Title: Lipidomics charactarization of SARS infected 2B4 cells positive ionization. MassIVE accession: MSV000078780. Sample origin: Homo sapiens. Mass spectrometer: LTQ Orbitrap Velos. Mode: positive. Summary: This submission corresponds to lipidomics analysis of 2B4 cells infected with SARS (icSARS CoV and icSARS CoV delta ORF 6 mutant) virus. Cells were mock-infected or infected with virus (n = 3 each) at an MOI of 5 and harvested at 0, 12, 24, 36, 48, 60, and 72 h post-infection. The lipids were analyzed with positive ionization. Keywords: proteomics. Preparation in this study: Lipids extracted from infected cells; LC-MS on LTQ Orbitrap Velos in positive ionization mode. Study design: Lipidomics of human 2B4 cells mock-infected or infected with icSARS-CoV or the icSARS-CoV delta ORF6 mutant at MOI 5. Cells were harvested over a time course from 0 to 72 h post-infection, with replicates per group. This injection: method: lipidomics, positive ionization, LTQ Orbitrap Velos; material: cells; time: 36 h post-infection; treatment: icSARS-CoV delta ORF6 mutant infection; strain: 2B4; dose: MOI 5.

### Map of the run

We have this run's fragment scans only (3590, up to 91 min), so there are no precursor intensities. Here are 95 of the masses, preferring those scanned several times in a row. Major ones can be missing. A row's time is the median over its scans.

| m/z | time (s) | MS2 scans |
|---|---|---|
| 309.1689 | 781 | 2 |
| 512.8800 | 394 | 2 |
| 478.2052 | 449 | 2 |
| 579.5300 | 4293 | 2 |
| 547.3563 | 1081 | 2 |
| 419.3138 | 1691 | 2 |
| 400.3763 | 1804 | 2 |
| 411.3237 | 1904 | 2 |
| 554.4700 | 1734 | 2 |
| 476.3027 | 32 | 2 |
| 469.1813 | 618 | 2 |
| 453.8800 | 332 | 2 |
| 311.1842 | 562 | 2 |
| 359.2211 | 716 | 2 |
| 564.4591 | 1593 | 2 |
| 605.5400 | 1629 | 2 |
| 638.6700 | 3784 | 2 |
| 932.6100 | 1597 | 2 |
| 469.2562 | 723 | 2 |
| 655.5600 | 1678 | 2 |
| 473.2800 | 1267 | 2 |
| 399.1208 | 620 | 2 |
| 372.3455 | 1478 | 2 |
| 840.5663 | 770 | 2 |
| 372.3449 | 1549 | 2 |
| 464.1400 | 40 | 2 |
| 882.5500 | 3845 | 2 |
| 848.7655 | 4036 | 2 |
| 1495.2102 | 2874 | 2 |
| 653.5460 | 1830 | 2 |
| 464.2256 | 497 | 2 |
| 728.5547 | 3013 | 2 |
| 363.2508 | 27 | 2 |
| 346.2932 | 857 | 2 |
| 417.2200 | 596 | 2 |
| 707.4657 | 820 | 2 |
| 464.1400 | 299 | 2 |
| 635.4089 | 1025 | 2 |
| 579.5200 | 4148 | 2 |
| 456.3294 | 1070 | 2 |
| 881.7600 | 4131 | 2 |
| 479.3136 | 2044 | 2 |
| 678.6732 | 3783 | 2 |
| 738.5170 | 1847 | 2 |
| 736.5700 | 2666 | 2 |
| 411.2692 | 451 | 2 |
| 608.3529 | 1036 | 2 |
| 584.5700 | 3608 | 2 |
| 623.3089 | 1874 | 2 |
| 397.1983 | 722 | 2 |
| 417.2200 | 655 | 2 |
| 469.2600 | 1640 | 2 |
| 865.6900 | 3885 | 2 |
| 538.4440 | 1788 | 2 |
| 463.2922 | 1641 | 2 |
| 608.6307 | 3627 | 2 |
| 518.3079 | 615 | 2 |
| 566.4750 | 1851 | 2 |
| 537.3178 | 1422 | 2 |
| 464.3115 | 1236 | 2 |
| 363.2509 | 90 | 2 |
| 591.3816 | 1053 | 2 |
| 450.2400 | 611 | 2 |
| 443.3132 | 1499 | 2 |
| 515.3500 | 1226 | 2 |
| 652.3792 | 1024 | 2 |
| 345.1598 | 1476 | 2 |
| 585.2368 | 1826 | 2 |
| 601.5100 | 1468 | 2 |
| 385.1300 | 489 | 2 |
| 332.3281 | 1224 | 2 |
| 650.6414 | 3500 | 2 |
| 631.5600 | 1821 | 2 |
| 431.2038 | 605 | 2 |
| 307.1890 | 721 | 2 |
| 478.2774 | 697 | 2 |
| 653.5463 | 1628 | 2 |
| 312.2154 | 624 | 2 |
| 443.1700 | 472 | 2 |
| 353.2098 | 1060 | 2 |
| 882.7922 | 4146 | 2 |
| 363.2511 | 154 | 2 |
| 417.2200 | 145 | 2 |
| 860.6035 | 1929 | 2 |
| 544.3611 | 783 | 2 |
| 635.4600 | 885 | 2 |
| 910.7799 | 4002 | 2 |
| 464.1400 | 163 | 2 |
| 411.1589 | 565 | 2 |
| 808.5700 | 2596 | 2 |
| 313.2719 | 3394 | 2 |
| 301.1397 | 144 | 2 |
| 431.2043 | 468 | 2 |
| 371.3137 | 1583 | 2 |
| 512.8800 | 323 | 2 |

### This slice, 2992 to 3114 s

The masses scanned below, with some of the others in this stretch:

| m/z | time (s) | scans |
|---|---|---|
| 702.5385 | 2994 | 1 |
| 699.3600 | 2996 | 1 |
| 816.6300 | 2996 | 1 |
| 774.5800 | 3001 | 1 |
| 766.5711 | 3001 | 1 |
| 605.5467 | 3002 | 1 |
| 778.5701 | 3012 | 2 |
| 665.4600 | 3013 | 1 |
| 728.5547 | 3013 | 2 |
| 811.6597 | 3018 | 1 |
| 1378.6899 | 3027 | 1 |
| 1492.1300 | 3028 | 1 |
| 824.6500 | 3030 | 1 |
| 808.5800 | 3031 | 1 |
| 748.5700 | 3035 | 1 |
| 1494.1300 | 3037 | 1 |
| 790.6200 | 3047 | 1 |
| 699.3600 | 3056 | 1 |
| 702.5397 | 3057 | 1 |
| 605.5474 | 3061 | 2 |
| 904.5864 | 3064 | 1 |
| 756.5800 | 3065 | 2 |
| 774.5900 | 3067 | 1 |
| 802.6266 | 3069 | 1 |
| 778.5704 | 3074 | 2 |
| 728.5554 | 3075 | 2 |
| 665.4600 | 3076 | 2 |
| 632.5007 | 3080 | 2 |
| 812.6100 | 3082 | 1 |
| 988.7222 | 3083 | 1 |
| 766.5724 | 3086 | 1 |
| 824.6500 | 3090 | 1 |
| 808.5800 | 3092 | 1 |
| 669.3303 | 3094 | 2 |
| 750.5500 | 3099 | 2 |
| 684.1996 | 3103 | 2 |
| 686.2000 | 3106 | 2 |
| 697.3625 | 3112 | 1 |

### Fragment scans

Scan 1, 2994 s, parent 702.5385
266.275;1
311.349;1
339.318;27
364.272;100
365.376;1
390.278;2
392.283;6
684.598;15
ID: Best ion formula, uncertain: C39H77NO7P+. Class: Glycerophospholipids. This scan alone may not settle the call.

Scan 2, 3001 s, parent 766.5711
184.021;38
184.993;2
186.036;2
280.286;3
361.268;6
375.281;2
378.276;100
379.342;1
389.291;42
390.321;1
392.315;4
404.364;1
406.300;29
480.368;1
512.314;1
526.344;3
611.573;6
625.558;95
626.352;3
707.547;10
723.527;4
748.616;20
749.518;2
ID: Best ion formula, uncertain: C44H81NO7P+.

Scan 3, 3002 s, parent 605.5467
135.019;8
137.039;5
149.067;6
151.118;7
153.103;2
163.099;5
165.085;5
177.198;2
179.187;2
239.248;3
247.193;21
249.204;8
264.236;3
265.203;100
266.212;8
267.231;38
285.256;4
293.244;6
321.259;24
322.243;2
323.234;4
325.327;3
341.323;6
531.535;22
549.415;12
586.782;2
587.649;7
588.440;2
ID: Composition C39H73O4+; not identified further. This scan alone may not settle the call.

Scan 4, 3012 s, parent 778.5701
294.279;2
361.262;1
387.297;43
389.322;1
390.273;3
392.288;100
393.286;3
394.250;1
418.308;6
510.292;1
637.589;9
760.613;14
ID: Composition C45H81NO7P+; not identified further.

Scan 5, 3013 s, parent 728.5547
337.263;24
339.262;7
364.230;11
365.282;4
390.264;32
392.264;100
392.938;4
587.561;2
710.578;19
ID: Best ion formula, uncertain: C41H79NO7P+. This scan alone may not settle the call.

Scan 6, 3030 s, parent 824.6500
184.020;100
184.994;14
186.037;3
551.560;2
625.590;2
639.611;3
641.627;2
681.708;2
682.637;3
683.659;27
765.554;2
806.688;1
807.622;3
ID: Best ion formula, uncertain: C48H91NO7P+. This scan alone may not settle the call. Much of the strong signal is not assigned to this ion.

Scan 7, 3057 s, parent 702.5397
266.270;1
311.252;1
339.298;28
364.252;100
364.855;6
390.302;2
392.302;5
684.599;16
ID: Composition C39H77NO7P+; not identified further. Class: Glycerophospholipids. This scan alone may not settle the call.

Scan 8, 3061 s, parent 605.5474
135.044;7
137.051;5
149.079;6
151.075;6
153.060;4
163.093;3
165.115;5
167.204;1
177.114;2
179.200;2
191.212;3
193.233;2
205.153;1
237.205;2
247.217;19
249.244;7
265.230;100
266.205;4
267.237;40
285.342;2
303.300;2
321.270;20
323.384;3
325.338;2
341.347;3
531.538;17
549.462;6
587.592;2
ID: Composition C39H73O4+; not identified further. This scan alone may not settle the call.

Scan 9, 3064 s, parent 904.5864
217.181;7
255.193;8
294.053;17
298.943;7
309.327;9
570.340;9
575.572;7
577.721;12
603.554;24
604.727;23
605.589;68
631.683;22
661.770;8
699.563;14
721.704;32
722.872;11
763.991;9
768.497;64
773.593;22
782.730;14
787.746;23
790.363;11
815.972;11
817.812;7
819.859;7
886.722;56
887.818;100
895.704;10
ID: Best ion formula, uncertain: C47H87NO13P+. Much of the strong signal is not assigned to this ion.

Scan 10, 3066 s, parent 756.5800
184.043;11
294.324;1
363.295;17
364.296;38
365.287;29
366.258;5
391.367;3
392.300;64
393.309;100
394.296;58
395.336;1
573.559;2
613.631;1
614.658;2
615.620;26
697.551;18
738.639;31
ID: Unassigned.

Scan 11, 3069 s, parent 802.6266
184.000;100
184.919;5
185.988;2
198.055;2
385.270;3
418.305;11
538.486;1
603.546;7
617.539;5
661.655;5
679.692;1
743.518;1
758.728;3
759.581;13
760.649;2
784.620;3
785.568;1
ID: Best ion formula, uncertain: C45H89NO8P+. Class: Glycerophospholipids.
Peak formulas, by exact mass:
- 184.000 = C3H7NO6P+
- 418.305 = C22H45NO4P+

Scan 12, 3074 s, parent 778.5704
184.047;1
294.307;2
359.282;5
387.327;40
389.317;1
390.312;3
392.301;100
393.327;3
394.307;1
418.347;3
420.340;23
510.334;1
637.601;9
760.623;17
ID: Composition C45H81NO7P+; not identified further. This scan alone may not settle the call.

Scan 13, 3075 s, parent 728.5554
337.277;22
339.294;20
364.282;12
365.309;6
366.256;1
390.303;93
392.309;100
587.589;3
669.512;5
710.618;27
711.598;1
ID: Composition C41H79NO7P+; not identified further.

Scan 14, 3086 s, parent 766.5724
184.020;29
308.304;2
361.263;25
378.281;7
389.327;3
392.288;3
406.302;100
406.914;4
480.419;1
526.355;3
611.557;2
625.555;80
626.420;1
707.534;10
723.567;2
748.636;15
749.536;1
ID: Best ion formula, uncertain: C44H81NO7P+. This scan alone may not settle the call.

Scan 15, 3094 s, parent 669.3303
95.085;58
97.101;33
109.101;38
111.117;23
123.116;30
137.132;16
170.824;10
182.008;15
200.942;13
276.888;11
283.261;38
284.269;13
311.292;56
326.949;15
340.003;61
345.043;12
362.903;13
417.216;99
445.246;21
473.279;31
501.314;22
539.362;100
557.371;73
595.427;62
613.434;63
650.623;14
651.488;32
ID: Low-mass fragments fit 137.132 C10H17+, 123.116 C9H15+, 111.117 C8H15+, 109.101 C8H13+, 97.101 C7H13+, 95.085 C7H11+.

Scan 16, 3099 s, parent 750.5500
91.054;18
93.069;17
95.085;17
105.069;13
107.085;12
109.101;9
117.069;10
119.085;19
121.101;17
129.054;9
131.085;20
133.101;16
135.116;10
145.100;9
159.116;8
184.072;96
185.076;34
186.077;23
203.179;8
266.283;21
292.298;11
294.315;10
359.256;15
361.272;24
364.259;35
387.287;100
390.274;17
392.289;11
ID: Low-mass fragments fit 159.116 C12H15+, 145.100 C11H13+, 135.116 C10H15+, 133.101 C10H13+, 131.085 C10H11+, 129.054 C6H9O3+, 121.101 C9H13+, 119.085 C9H11+, 117.069 C9H9+, 109.101 C8H13+, 107.085 C8H11+, 105.069 C8H9+, 95.085 C7H11+, 93.069 C7H9+, 91.054 C7H7+. Often a marker: 91.054 (benzyl or tropylium); isomers are possible.

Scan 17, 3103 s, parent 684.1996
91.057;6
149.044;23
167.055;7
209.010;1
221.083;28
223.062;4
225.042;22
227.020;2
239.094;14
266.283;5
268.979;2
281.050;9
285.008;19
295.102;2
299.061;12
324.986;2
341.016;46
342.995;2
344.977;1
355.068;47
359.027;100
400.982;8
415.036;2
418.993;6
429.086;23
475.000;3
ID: Reads as siloxane background ion.

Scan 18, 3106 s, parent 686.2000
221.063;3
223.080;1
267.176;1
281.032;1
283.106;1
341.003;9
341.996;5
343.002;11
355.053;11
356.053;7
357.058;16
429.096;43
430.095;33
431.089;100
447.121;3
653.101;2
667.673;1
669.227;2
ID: Reads as siloxane background ion. This scan alone may not settle the call.

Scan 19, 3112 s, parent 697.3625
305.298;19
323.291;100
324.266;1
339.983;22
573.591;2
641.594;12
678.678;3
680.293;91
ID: Best ion formula, uncertain: C36H54N2NaO10+.
Peak formulas, by exact mass:
- 323.291 = C19H40NaO2+

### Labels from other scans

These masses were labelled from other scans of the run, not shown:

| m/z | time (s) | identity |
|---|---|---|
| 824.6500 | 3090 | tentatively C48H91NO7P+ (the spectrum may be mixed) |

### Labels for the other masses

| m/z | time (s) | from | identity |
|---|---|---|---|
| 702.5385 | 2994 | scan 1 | tentatively C39H77NO7P+ |
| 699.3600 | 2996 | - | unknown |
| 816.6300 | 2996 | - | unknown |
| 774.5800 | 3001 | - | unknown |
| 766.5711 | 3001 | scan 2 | tentatively C44H81NO7P+ |
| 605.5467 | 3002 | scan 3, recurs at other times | probably C39H73O4+ (perhaps background, or a peak's tail) |
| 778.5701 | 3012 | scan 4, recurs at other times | probably C45H81NO7P+ (perhaps background, or a peak's tail) |
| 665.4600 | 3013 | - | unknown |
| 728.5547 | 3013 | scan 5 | tentatively C41H79NO7P+ |
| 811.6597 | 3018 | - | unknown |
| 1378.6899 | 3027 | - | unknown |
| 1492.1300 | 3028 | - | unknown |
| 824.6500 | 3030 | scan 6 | tentatively C48H91NO7P+ (the spectrum may be mixed) |
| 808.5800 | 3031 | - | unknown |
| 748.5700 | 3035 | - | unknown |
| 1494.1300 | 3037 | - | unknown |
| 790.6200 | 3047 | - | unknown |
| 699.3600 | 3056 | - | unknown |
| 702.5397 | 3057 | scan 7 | probably C39H77NO7P+ |
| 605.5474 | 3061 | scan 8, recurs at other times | probably C39H73O4+ (perhaps background, or a peak's tail) |
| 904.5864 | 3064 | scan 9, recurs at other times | tentatively C47H87NO13P+ (the spectrum may be mixed) (perhaps background, or a peak's tail) |
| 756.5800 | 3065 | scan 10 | unknown |
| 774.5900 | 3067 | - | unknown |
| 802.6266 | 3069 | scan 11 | tentatively C45H89NO8P+ |
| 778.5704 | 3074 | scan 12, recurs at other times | probably C45H81NO7P+ (perhaps background, or a peak's tail) |
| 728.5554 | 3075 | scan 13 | probably C41H79NO7P+ |
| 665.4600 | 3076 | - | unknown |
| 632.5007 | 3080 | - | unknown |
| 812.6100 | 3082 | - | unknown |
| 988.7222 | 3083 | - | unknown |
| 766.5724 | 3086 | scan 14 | tentatively C44H81NO7P+ |
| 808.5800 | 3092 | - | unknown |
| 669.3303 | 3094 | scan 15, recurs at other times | unknown (perhaps background, or a peak's tail) |
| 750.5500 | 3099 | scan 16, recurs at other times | unknown (perhaps background, or a peak's tail) |
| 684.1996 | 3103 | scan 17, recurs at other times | probably a siloxane background ion (perhaps background, or a peak's tail) |
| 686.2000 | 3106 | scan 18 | probably a siloxane background ion |
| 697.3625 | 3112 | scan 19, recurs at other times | tentatively C36H54N2NaO10+ (perhaps background, or a peak's tail) |